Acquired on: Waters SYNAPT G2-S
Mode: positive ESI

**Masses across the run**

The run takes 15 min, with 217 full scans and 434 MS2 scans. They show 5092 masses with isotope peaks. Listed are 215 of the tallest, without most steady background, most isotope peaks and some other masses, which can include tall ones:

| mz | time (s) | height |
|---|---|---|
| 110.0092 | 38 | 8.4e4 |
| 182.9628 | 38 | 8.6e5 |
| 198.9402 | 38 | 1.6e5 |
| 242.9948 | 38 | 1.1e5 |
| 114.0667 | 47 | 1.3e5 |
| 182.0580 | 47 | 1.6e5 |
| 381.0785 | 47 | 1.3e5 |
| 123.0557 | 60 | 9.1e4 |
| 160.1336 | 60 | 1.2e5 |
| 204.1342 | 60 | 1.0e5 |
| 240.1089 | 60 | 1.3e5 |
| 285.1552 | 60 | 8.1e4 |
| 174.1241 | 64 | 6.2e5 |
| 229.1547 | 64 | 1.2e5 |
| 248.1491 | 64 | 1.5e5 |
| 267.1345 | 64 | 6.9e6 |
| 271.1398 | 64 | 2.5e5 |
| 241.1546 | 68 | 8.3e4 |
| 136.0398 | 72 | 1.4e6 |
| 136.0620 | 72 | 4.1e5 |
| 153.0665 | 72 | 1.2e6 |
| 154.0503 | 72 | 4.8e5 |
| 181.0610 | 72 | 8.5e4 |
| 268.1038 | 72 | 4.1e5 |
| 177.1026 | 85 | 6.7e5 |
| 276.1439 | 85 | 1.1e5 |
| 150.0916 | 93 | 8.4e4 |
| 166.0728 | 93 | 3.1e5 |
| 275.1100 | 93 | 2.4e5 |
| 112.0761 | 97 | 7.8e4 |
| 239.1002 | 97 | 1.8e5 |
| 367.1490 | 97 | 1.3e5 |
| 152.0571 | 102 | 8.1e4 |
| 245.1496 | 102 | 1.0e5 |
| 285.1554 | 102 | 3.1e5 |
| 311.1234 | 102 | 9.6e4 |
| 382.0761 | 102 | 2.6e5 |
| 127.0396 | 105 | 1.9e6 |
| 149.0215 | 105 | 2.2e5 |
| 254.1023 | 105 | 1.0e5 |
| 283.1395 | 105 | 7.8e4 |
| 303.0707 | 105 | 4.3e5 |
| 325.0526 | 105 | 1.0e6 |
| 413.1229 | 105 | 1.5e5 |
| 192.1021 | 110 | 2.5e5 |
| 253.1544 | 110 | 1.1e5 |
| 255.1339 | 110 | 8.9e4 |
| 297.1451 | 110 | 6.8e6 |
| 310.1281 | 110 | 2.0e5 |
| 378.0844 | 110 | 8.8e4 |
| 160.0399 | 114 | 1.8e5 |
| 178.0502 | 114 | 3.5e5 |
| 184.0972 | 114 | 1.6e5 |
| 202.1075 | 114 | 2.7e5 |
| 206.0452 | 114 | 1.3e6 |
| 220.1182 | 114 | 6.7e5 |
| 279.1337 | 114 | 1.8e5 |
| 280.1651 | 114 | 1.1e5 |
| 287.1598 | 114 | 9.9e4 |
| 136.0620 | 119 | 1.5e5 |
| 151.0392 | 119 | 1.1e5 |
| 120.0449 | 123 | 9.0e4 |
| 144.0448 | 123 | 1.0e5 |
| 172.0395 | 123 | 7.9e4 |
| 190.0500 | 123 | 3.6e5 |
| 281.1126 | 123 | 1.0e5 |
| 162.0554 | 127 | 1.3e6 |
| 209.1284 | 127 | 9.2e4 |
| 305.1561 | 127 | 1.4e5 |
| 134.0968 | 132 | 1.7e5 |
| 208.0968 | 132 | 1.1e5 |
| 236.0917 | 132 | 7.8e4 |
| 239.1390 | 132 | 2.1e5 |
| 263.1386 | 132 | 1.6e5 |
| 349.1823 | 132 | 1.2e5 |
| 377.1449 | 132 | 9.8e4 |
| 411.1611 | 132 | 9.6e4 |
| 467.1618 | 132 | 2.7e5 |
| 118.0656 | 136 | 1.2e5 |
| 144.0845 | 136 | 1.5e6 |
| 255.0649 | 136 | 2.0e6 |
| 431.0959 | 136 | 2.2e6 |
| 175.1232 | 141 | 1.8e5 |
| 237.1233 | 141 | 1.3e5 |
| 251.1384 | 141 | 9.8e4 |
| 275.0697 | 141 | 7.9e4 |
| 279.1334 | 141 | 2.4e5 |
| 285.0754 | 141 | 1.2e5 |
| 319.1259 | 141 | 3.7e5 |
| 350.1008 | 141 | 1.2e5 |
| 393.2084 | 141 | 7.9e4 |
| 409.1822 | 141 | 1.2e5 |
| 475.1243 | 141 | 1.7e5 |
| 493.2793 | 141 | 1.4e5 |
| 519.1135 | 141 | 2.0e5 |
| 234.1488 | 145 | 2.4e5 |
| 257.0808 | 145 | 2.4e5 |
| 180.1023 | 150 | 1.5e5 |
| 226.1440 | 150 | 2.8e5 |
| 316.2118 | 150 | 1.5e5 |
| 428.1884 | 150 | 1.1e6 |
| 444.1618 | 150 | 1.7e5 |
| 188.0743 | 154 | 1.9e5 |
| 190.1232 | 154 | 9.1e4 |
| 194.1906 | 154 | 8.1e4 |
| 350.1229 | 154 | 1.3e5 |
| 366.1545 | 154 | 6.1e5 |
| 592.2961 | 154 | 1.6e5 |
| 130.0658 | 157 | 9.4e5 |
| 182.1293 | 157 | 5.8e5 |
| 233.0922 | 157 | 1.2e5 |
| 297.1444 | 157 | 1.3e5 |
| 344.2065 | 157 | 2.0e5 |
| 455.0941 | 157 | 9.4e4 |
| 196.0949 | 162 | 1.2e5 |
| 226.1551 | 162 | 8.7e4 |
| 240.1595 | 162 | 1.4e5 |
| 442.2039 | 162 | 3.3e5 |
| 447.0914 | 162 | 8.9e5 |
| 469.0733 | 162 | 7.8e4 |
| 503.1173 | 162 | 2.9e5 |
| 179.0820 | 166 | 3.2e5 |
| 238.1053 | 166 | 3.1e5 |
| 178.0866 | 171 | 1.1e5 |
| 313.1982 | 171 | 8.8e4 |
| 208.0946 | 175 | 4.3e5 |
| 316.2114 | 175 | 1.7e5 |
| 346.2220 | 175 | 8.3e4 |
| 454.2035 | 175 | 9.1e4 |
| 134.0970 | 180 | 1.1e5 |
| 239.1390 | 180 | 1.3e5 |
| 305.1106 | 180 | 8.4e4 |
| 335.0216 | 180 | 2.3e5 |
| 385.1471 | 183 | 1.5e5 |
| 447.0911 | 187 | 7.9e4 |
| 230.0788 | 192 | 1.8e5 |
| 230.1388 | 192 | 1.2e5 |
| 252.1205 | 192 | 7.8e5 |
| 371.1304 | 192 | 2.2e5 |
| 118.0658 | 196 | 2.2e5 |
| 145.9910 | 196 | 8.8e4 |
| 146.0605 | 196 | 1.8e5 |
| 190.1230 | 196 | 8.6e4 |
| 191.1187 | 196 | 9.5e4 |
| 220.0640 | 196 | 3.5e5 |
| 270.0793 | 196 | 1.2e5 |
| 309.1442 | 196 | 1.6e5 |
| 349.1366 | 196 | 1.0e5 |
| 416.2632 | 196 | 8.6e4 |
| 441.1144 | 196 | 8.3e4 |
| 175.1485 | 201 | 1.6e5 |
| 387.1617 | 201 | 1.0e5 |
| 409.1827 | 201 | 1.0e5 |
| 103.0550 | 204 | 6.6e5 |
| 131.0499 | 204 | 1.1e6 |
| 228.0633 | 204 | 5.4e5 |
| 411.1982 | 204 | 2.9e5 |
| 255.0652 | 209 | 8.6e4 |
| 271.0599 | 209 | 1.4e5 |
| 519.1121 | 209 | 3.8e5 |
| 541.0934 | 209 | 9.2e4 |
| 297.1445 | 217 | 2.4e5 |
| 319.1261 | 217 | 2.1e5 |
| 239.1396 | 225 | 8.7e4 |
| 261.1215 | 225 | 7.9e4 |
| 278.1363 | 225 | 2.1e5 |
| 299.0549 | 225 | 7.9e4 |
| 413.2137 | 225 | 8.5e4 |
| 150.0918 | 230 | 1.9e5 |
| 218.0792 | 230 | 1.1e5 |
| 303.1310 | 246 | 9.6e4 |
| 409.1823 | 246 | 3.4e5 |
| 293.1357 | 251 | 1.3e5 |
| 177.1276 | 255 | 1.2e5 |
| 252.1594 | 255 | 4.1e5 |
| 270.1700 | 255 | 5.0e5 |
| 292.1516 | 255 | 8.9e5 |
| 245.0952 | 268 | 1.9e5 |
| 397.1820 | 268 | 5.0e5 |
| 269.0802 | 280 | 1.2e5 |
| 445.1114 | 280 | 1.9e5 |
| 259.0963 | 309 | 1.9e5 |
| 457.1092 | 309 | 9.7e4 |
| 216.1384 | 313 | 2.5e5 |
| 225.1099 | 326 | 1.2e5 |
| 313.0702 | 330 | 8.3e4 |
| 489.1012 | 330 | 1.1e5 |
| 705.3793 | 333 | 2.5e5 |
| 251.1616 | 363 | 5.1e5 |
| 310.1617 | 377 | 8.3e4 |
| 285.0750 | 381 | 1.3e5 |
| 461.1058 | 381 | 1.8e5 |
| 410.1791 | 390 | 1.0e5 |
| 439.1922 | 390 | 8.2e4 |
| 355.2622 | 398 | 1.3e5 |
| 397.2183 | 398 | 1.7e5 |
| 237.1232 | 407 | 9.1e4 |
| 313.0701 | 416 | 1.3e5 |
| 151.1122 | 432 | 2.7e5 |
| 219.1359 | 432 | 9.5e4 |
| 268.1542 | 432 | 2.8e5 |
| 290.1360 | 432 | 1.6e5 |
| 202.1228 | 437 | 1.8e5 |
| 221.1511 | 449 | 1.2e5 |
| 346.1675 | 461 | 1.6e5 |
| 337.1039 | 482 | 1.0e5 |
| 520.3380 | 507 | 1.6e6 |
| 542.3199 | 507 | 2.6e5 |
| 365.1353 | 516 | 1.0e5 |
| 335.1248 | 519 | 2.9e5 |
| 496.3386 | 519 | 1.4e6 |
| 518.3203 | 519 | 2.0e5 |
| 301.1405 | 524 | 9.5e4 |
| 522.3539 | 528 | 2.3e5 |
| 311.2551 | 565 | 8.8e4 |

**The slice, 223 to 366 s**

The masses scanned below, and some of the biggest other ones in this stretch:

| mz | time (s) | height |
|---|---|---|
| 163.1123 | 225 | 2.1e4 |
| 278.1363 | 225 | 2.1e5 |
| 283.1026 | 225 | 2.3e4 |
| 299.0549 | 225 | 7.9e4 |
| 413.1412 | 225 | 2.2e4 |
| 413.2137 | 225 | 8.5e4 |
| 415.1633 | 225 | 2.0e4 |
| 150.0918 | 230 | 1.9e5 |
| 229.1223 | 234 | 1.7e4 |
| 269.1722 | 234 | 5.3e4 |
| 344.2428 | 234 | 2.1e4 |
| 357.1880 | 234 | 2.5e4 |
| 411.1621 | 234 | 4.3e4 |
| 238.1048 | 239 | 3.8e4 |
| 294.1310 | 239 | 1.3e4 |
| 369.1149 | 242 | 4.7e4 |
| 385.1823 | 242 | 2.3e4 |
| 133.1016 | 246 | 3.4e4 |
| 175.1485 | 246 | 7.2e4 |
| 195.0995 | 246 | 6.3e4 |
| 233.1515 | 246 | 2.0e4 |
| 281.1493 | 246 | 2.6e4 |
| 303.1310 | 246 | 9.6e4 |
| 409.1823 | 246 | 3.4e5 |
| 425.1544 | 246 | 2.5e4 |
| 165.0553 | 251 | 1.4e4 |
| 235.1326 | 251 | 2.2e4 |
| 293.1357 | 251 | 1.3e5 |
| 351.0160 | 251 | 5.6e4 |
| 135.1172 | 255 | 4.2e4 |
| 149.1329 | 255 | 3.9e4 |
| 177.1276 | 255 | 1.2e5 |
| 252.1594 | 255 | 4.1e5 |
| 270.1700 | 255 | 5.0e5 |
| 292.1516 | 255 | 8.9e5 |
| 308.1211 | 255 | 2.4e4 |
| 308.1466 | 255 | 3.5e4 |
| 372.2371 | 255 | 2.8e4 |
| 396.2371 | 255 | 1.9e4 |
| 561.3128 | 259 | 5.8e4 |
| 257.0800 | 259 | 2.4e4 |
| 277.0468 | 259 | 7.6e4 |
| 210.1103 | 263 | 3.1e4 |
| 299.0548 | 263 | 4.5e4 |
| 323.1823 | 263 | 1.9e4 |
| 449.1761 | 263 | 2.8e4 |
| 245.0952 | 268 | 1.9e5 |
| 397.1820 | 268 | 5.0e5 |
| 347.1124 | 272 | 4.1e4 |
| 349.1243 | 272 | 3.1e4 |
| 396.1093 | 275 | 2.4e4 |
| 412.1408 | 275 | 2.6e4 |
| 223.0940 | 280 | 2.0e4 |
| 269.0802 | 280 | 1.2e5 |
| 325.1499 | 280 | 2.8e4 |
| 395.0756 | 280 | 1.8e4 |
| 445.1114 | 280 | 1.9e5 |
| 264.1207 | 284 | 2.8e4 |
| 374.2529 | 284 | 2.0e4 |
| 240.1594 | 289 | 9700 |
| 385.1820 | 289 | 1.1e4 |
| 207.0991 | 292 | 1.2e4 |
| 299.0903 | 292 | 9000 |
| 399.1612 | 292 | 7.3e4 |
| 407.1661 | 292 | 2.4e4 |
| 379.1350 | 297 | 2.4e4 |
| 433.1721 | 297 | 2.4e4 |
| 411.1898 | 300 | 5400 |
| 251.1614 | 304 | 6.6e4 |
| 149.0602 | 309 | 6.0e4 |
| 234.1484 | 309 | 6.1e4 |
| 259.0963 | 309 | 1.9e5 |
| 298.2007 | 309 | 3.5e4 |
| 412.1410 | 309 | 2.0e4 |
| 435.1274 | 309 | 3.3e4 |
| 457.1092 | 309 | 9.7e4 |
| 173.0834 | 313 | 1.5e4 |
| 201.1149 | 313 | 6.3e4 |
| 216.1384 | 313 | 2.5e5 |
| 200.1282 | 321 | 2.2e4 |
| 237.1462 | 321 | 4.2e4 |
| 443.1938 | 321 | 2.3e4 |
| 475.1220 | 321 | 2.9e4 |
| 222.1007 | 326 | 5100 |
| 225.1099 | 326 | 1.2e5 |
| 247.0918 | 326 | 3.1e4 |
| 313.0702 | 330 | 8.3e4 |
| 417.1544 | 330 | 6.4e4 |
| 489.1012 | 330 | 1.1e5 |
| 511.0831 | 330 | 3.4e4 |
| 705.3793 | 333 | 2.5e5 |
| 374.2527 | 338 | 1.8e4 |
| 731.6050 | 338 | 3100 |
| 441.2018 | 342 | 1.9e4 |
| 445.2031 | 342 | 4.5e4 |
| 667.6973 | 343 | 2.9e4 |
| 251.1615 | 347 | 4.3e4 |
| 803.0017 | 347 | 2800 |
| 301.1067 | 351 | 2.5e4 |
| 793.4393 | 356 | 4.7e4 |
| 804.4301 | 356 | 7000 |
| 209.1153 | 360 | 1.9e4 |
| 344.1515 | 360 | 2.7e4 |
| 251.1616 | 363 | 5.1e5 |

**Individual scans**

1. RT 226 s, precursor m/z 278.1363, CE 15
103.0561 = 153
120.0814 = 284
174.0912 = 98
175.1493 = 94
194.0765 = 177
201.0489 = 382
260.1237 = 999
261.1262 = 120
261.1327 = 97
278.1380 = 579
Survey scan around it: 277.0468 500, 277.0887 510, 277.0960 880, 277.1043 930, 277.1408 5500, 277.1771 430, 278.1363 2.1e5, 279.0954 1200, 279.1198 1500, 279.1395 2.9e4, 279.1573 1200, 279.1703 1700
No annotation.

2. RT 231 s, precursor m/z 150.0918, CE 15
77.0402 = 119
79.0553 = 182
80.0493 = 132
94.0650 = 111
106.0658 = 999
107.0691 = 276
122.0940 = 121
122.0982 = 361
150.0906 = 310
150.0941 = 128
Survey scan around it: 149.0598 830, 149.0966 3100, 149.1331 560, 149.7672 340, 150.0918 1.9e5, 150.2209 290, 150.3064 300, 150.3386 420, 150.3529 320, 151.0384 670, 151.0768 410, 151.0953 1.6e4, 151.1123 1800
Composition C9H12NO+; not identified further.
Fragment ions: 150.0906 = C9H12NO+ precursor | 106.0658 = C7H8N+ | 94.0650 = C6H8N+ | 80.0493 = C5H6N+ | 79.0553 = C6H7+

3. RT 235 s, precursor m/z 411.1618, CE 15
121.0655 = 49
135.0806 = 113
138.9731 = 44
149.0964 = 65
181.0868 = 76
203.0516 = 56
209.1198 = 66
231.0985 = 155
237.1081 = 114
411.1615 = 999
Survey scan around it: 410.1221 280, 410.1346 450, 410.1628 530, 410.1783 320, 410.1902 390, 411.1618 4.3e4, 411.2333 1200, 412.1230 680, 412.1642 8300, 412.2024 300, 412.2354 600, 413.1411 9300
Ion formula probably C18H28NaO9+.

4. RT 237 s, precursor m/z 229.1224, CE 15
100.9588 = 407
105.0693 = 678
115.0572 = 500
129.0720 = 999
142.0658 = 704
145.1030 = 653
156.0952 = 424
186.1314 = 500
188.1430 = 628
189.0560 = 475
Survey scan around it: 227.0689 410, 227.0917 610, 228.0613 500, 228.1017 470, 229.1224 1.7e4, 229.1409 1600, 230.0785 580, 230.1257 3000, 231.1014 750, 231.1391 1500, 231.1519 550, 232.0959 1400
Not annotated.

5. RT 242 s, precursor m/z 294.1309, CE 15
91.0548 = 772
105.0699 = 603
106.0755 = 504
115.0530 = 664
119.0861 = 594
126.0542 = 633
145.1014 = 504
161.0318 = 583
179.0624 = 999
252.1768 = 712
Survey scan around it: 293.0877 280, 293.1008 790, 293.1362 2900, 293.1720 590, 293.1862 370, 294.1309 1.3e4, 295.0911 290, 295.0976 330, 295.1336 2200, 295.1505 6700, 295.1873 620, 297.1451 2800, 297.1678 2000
Ion formula probably C13H21NNaO5+. Another ion of the same compound would help confirm this. Much of the strong signal is not assigned to this ion.

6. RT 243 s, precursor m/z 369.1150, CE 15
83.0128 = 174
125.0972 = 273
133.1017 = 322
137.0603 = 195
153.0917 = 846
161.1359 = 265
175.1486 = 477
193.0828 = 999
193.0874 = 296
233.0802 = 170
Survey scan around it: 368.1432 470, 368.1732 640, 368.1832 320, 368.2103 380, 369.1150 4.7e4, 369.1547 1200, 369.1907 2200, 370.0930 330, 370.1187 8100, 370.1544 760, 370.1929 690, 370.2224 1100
Ion formula probably C15H22NaO9+.
Fragment ions: 233.0802 = C11H14NaO4+ | 193.0874 = C11H13O3+ | 153.0917 = C9H13O2+ | 137.0603 = C8H9O2+ | 133.1017 = C10H13+ | 125.0972 = C8H13O+ | 83.0128 = C4H3O2+

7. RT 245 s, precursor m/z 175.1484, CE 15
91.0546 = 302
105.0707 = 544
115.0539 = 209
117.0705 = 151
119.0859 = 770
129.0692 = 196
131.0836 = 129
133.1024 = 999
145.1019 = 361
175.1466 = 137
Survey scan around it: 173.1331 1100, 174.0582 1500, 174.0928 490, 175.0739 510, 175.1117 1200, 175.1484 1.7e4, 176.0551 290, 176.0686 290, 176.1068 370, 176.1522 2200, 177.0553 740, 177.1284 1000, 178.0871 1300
Appears at about the same time as scan 6, whose fragments include this mass, so it may be a piece broken off in the ion source. Without that clue: Composition C13H19+; not identified further.
Fragment ions: 145.1019 = C11H13+ | 133.1024 = C10H13+ | 119.0859 = C9H11+ | 117.0705 = C9H9+ | 105.0707 = C8H9+ | 91.0546 = C7H7+

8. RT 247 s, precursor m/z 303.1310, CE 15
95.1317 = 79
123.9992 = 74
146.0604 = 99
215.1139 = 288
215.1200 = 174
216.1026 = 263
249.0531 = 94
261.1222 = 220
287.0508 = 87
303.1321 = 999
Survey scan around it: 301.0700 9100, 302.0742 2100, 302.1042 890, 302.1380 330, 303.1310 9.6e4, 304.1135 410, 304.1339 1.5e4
Mass differences fit C2H2O to 261.1222.

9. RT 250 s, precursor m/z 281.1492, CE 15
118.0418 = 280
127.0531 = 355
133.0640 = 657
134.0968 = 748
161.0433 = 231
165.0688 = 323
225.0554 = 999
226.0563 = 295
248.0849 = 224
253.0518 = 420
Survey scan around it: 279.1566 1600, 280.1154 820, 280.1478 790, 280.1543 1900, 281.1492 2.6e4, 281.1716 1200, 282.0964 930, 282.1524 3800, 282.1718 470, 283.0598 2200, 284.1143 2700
Unassigned.

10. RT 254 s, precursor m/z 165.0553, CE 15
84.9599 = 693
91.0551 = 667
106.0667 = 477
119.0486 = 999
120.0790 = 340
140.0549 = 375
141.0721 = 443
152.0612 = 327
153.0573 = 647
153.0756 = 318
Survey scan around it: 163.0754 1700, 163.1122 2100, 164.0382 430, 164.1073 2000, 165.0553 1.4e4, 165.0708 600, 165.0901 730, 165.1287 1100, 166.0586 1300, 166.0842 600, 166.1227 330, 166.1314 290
Mass differences fit C2H2O3 to 91.0551.

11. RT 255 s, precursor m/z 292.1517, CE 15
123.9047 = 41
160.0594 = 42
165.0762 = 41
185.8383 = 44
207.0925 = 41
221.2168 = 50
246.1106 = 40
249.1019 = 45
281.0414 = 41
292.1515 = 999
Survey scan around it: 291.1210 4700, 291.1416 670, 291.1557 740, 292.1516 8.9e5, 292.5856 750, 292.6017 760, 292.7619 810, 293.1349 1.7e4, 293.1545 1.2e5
Composition C14H23NNaO4+; not identified further. Another ion of the same compound would help confirm this.

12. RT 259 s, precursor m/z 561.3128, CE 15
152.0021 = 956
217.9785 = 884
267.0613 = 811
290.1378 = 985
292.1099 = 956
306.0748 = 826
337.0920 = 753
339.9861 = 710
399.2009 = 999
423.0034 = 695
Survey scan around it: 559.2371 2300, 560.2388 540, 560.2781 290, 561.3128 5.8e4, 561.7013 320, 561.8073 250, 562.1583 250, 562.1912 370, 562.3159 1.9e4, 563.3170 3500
Ion formula probably C28H46N2NaO8+. Another ion of the same compound would help confirm this.
Fragment ions: 290.1378 = C14H21NNaO4+

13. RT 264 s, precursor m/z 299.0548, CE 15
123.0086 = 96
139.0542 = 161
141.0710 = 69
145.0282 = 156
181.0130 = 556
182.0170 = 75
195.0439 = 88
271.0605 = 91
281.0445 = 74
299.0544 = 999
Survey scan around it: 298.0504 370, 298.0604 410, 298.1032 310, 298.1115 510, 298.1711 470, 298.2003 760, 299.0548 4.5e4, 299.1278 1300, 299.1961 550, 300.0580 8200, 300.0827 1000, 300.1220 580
Likely formula C16H10O6 ([M+H]+, ion C16H11O6+).
Chance of each structure for C16H10O6 [M+H]+: Irisone B, O=c1c(-c2ccccc2O)coc2cc3c(c(O)c12)OCO3 0.13 | other 0.87
Fragment ions: 299.0544 = C16H11O6+ precursor | 281.0445 = C16H9O5+ | 271.0605 = C15H11O5+ | 195.0439 = C13H7O2+ | 181.0130 = C8H5O5+ | 145.0282 = C9H5O2+ | 139.0542 = C11H7+

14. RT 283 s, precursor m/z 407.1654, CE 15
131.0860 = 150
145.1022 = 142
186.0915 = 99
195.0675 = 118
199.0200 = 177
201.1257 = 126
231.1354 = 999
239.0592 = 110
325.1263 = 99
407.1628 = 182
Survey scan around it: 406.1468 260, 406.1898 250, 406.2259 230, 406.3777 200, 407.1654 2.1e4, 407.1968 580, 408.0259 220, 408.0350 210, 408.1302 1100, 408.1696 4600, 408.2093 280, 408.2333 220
Mass differences fit C6H8O6 to 231.1354.

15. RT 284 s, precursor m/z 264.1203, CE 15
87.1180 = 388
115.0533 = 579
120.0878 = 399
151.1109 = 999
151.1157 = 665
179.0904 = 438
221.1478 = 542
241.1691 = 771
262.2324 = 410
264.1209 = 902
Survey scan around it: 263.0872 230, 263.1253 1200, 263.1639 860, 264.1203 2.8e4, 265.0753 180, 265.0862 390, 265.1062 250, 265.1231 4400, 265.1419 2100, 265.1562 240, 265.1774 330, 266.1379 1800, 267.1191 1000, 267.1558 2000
Unknown.

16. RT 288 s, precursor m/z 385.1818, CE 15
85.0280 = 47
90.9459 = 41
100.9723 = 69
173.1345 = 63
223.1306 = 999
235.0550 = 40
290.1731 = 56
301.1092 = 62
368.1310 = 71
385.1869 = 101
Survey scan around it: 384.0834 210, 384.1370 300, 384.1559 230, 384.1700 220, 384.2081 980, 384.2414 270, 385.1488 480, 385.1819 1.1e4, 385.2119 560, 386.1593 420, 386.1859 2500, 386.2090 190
Mass differences fit C6H10O5 to 223.1306.

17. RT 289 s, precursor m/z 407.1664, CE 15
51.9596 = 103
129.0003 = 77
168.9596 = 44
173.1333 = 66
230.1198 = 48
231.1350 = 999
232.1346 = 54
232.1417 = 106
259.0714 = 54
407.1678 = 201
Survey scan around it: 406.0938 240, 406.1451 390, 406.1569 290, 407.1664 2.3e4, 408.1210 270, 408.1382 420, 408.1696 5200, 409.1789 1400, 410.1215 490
Ion formula probably C19H28NaO8+.
Fragment ions: 407.1678 = C19H28NaO8+ precursor | 231.1350 = C13H20NaO2+ | 173.1333 = C13H17+

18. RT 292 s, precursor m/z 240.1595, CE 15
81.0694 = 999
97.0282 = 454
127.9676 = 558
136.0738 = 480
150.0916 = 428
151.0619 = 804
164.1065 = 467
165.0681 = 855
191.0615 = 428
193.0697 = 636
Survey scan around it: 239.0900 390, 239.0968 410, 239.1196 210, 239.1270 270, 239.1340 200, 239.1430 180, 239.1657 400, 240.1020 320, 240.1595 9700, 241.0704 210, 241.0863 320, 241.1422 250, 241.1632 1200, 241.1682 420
Ion formula probably C13H22NO3+. Much of the strong signal is not assigned to this ion.

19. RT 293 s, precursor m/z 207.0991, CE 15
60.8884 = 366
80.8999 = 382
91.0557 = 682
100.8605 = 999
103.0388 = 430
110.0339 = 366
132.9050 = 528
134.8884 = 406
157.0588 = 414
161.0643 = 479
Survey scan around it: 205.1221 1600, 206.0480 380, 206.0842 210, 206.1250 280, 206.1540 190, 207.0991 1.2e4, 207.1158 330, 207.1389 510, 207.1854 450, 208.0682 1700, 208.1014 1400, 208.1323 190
Unknown.

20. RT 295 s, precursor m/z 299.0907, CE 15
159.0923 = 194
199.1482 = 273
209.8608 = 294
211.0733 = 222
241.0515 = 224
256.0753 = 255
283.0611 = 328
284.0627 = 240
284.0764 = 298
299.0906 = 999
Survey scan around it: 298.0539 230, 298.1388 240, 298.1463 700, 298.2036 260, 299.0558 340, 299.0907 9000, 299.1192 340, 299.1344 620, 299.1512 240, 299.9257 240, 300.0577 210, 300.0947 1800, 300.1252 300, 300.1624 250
Ion formula probably C17H15O5+. Much of the strong signal is not assigned to this ion.

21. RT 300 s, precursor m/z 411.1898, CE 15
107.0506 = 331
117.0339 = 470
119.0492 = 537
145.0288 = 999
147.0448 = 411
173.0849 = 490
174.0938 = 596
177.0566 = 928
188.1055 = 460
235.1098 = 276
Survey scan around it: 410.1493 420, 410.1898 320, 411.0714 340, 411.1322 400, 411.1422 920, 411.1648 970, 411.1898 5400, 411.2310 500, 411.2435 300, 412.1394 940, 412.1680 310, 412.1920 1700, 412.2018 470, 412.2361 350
Ion formula probably C23H27N2O5+. The spectrum may be mixed.
Chance of each structure for C23H26N2O5 [M+H]+: COc1cc(C=CC(=O)NCCCCNC(=O)C=Cc2ccc(O)cc2)ccc1O 0.19 | COc1cc(C=CC(=O)N2CCC(Nc3ccc4c(c3)OCCO4)CC2)ccc1O 0.05 | Coumaroyl feruloylputrescine, COc1cc(C=CC(=O)N(CCCCN)C(=O)C=Cc2ccc(O)cc2)ccc1O 0.03 | other 0.73
Fragment ions: 235.1098 = C12H15N2O3+ | 177.0566 = C10H9O3+ | 173.0849 = C11H11NO+• | 147.0448 = C9H7O2+ | 145.0288 = C9H5O2+ | 119.0492 = C8H7O+ | 117.0339 = C8H5O+ | 107.0506 = C7H7O+

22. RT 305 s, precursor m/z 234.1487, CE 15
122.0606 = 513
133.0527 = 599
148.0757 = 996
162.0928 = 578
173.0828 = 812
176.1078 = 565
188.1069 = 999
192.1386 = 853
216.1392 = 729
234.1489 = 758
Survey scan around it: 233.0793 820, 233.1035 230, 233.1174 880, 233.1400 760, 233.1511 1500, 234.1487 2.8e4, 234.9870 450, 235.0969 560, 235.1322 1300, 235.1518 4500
Composition C14H20NO2+; not identified further.
Fragment ions: 234.1489 = C14H20NO2+ precursor | 216.1392 = C14H18NO+ | 192.1386 = C12H18NO+ | 188.1069 = C12H14NO+ | 176.1078 = C11H14NO+ | 162.0928 = C10H12NO+ | 148.0757 = C9H10NO+ | 133.0527 = C8H7NO+• | 122.0606 = C7H8NO+

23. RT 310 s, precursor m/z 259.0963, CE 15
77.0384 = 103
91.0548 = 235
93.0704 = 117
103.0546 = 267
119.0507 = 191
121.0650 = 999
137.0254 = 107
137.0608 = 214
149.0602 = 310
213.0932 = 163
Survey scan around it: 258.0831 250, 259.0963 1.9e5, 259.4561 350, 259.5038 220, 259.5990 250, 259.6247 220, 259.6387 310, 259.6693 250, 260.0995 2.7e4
[M+H]+ of C15H14O4, probably O-Desmethylangolensin, CC(C(=O)c1ccc(O)cc1O)c1ccc(O)cc1. Class: Stilbenes. This scan alone may not settle the call.
Chance of each structure for C15H14O4 [M+H]+: O-Desmethylangolensin, CC(C(=O)c1ccc(O)cc1O)c1ccc(O)cc1 0.79 | other 0.21
Fragment ions: 213.0932 = C14H13O2+ | 149.0602 = C9H9O2+ (*C(=O)C(C)c1ccc(O)cc1) | 137.0608 = C8H9O2+ | 121.0650 = C8H9O+ (*C(C)c1ccc(O)cc1) | 119.0507 = C8H7O+ | 103.0546 = C8H7+ | 93.0704 = C7H9+ | 91.0548 = C7H7+ benzyl/tropylium | 77.0384 = C6H5+ phenyl

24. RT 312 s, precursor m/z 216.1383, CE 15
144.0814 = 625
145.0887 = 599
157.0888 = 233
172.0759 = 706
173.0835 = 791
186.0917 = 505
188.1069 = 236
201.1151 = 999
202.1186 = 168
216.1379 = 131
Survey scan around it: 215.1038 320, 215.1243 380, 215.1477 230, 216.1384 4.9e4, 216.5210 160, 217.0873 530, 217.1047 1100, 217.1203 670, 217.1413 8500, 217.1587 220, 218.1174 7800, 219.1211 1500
Composition C14H18NO+; not identified further.
Fragment ions: 216.1379 = C14H18NO+ precursor | 201.1151 = C13H15NO+• | 188.1069 = C12H14NO+ | 186.0917 = C12H12NO+ | 173.0835 = C11H11NO+• | 172.0759 = C11H10NO+ | 157.0888 = C11H11N+• | 145.0887 = C10H11N+• | 144.0814 = C10H10N+

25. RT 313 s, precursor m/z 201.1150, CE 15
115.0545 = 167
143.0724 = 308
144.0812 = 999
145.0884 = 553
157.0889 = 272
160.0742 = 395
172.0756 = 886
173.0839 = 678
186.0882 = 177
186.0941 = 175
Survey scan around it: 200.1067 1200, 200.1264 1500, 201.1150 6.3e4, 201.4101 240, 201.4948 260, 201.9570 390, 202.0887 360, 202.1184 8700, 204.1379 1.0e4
Appears at about the same time as scan 24, whose fragments include this mass, so it may be a piece broken off in the ion source. Going by this scan only: Mass differences fit C2H4 to 173.0839.

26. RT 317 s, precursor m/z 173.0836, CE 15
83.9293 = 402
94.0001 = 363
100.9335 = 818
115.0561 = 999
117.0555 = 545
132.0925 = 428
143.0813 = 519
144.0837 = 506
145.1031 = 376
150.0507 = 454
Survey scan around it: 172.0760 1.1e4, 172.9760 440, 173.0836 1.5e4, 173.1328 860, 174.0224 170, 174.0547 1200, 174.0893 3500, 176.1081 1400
Comes out with scan 24, whose fragments include this mass, so it may be a piece formed before the scan. Going by this scan only: No confident match or formula.

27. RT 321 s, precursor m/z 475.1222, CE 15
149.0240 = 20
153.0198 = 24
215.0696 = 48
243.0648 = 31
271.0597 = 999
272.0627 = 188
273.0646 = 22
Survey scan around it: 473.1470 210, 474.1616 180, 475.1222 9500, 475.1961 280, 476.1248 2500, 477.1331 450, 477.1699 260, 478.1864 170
Likely Apigenin 7-O-(6''-O-acetylglucoside), CC(=O)OCC1OC(Oc2cc(O)c3c(=O)cc(-c4ccc(O)cc4)oc3c2)C(O)C(O)C1O or a close isomer (C23H22O11, [M+H]+). Class: Flavonoids.
Fragment ions: 271.0597 = C15H11O5+

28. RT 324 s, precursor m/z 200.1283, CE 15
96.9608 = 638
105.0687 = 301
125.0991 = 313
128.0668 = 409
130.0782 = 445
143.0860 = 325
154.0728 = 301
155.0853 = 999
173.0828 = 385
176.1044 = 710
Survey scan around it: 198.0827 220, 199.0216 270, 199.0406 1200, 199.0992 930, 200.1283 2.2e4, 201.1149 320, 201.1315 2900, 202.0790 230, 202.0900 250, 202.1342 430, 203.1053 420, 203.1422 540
Ion formula probably C10H18NO3+. This scan alone may not settle the call. Much of the strong signal is not assigned to this ion.

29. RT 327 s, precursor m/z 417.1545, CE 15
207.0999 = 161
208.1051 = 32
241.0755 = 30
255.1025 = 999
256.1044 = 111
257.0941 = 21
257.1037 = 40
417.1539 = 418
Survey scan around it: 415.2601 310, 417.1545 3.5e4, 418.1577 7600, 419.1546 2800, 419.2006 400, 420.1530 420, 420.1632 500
Mass differences fit C6H10O5 to 255.1025.

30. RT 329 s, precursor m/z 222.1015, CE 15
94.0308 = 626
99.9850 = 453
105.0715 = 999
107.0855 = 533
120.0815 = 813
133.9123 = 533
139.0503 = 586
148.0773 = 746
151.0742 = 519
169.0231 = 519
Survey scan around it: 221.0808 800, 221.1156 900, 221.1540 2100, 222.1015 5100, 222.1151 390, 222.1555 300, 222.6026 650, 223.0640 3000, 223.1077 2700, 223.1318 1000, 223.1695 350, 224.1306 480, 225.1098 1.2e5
Unassigned.

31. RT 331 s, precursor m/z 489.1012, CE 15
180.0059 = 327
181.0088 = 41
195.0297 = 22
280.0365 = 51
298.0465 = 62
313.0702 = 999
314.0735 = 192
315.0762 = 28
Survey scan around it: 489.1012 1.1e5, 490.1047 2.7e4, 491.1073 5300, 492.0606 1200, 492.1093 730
Likely formula C23H20O12 ([M+H]+, ion C23H21O12+).
Chance of each structure for C23H20O12 [M+H]+: COc1c2c(cc3occ(-c4ccccc4OC4OC(C(=O)O)C(O)C(O)C4O)c(=O)c13)OCO2 (in silico) 0.10 | other 0.90
Fragment ions: 313.0702 = C17H13O6+

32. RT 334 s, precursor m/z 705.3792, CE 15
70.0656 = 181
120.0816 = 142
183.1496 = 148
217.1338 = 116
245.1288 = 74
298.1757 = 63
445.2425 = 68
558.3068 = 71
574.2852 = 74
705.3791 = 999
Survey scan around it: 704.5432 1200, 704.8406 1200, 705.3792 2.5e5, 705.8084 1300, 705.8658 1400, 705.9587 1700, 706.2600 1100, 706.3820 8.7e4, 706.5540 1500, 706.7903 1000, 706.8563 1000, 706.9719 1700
Formula candidates: C33H57N2O14+ 0.33.

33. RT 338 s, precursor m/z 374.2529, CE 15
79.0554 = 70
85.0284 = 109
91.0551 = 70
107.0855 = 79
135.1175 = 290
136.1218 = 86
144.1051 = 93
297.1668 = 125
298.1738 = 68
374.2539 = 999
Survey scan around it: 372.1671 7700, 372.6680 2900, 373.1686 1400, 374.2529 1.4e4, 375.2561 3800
Composition C19H36NO6+; not identified further. This scan alone may not settle the call.

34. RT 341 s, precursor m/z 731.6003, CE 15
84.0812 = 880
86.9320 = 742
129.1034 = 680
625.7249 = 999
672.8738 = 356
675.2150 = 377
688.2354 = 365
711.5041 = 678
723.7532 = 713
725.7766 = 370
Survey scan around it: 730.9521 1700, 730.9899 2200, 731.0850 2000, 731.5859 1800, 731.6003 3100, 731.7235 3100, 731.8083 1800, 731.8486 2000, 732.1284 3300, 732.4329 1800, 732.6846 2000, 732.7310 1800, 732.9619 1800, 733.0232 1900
Unassigned. The spectrum may be mixed.

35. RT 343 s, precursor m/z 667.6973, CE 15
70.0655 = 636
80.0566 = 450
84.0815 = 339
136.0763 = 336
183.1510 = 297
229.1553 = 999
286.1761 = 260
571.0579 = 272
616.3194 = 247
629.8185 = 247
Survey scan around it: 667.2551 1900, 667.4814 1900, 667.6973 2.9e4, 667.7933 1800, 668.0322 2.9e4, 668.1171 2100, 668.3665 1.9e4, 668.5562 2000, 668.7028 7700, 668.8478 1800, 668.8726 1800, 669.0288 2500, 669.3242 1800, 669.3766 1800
No annotation. The spectrum may be mixed.

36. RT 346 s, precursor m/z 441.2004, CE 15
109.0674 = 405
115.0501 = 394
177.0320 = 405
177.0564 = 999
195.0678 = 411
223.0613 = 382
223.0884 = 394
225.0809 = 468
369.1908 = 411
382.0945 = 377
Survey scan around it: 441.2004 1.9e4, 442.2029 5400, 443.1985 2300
Not annotated.

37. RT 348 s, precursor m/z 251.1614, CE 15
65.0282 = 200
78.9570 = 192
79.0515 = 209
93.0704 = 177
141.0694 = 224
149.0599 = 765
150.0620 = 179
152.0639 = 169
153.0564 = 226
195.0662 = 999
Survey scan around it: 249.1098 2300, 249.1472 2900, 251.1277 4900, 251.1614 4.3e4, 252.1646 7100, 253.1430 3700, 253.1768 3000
No annotation.

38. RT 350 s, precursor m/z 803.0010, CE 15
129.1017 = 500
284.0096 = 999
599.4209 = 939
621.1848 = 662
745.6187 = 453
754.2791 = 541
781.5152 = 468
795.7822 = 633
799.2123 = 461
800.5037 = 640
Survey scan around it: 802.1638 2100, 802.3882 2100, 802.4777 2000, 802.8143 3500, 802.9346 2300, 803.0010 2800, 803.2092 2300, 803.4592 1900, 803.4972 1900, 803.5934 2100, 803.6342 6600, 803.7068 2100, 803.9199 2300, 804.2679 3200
Unassigned. The spectrum may be mixed.

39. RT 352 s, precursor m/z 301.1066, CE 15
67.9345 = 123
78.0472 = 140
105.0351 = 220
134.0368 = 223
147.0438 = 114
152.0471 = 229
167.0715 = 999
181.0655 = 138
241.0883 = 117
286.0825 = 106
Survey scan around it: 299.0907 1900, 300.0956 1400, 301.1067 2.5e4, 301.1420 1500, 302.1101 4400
Ion formula probably C17H17O5+.
Fragment ions: 241.0883 = C15H13O3+ | 181.0655 = C13H9O+ | 167.0715 = C9H11O3+ | 152.0471 = C8H8O3+• | 147.0438 = C9H7O2+ | 134.0368 = C8H6O2+• | 105.0351 = C7H5O+ | 78.0472 = C6H6+•

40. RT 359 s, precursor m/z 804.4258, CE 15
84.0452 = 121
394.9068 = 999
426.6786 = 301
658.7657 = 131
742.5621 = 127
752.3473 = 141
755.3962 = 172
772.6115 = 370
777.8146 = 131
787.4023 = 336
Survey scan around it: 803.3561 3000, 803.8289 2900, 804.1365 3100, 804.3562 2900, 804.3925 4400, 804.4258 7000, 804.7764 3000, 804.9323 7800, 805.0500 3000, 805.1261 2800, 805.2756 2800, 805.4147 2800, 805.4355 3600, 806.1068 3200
Mass differences fit NH3 to 787.4023. The spectrum may be mixed.

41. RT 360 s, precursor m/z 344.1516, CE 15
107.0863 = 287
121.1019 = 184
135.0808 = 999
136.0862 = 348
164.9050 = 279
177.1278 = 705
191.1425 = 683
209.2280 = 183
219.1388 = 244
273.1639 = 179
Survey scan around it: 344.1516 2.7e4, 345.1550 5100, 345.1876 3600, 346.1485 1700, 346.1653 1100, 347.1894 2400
Ion formula probably C16H26NO5S+.
Fragment ions: 219.1388 = C14H19O2+ | 177.1278 = C12H17O+ | 135.0808 = C9H11O+ | 121.1019 = C9H13+ | 107.0863 = C8H11+

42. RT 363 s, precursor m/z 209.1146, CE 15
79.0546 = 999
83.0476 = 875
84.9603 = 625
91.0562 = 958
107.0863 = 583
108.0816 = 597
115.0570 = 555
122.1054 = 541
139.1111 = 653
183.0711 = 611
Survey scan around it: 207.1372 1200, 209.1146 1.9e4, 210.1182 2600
Ion formula probably C10H18NaO3+. The call may need more than this one scan. Much of the strong signal is not assigned to this ion.

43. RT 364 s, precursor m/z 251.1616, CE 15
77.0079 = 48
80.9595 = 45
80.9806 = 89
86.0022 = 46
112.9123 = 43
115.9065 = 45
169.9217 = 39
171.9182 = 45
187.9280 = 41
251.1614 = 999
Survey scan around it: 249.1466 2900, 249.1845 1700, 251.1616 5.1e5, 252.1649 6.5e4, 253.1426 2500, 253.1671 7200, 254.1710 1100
Unassigned.

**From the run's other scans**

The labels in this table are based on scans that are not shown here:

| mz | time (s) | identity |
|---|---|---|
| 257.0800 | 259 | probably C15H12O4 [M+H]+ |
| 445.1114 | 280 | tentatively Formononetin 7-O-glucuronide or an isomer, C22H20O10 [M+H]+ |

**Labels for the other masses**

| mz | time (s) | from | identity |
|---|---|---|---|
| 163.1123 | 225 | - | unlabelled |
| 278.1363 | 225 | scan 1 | unlabelled |
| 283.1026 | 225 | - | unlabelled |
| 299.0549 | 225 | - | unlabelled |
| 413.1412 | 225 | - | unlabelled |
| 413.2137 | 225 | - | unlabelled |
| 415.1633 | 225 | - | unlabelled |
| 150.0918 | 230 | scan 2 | C9H12NO+ |
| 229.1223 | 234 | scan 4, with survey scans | probably an isotope peak of 227.1253 |
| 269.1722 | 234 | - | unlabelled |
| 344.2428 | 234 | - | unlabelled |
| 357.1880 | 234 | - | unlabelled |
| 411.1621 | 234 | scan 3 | tentatively C18H28NaO9+ |
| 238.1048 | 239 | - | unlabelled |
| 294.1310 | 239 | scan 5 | tentatively C13H21NNaO5+ (the spectrum may be mixed) |
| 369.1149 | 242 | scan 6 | tentatively C15H22NaO9+ |
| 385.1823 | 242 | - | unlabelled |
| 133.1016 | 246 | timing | probably an in-source fragment of the molecule that gives 369.1149 (tentatively C15H22NaO9+) |
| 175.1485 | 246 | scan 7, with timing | C13H19+, probably an in-source fragment of the molecule that gives 369.1149 (tentatively C15H22NaO9+) |
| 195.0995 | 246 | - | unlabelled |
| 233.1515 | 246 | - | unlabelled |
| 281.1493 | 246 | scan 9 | unlabelled |
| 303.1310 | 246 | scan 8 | unlabelled |
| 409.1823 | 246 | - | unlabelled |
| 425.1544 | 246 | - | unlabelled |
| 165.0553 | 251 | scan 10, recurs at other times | unlabelled (perhaps background, or a peak's tail) |
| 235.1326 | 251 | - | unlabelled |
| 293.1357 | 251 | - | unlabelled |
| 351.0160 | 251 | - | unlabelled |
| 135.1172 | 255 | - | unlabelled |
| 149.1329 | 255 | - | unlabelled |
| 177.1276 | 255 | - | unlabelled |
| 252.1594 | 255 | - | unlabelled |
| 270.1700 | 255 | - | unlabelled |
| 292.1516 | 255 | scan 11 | probably C14H23NNaO4+ |
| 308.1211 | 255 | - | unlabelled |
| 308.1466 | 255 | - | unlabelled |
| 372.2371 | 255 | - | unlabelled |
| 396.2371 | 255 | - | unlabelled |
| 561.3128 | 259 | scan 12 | tentatively C28H46N2NaO8+ |
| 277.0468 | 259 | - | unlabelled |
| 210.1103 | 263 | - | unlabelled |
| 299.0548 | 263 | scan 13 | probably C16H10O6 [M+H]+ |
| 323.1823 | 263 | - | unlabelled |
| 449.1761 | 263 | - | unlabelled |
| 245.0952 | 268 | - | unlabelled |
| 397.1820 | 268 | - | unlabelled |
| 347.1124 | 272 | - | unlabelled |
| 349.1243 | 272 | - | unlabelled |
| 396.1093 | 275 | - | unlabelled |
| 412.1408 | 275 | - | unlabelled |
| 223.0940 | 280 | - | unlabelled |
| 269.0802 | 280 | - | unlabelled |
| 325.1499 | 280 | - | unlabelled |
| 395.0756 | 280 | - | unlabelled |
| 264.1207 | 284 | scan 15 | unlabelled |
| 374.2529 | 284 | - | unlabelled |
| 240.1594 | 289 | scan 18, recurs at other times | tentatively C13H22NO3+ (the spectrum may be mixed) (perhaps background, or a peak's tail) |
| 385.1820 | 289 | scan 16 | unlabelled |
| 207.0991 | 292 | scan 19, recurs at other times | unlabelled (perhaps background, or a peak's tail) |
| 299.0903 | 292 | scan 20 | tentatively C17H15O5+ (the spectrum may be mixed) |
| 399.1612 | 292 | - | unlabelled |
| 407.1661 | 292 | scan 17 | tentatively C19H28NaO8+ |
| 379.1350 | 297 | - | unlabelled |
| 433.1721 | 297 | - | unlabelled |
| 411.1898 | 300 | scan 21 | tentatively C23H27N2O5+ (the spectrum may be mixed) |
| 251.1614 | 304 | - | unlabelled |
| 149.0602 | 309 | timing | probably an in-source fragment of the molecule that gives 259.0963 (likely O-Desmethylangolensin) |
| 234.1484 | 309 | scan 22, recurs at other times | C14H20NO2+ (perhaps background, or a peak's tail) |
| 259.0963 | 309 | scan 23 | likely O-Desmethylangolensin, C15H14O4 [M+H]+ |
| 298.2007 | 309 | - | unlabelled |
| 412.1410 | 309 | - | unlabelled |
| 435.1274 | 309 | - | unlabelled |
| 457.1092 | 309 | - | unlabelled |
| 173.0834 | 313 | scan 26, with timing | probably an in-source fragment of the molecule that gives 216.1384 (C14H18NO+) |
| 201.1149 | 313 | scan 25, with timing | probably an in-source fragment of the molecule that gives 216.1384 (C14H18NO+) |
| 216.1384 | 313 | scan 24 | C14H18NO+ |
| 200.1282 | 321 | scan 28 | tentatively C10H18NO3+ (the spectrum may be mixed) |
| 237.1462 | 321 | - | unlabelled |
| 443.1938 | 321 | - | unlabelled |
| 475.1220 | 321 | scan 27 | likely Apigenin 7-O-(6''-O-acetylglucoside) or an isomer, C23H22O11 [M+H]+ |
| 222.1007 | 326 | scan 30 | unlabelled |
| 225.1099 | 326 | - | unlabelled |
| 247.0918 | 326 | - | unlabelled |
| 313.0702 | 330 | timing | probably an in-source fragment of the molecule that gives 489.1012 (C23H20O12) |
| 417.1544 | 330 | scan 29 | unlabelled |
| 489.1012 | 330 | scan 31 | probably C23H20O12 [M+H]+ |
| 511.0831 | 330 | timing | probably [M+Na]+ of the molecule that gives 489.1012 (C23H20O12) |
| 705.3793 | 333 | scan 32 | unlabelled |
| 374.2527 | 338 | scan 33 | probably C19H36NO6+ |
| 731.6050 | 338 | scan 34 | unlabelled |
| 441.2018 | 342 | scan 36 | unlabelled |
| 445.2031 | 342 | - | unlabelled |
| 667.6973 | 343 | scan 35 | unlabelled |
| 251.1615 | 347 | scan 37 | unlabelled |
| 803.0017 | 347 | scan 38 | unlabelled |
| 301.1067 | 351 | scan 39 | tentatively C17H17O5+ |
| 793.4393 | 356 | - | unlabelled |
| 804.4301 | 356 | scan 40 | unlabelled |
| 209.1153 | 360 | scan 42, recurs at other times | tentatively C10H18NaO3+ (the spectrum may be mixed) (perhaps background, or a peak's tail) |
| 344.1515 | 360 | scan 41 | tentatively C16H26NO5S+ |
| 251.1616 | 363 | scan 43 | unlabelled |

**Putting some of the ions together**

- At 309 s, 2 masses probably come from one molecule, likely O-Desmethylangolensin (C15H14O4): 259.0963 [M+H]+ and 149.0602 fragment.
- At 330 s, 3 masses probably come from one molecule, C23H20O12: 489.1012 [M+H]+, 511.0831 [M+Na]+ and 313.0702 fragment.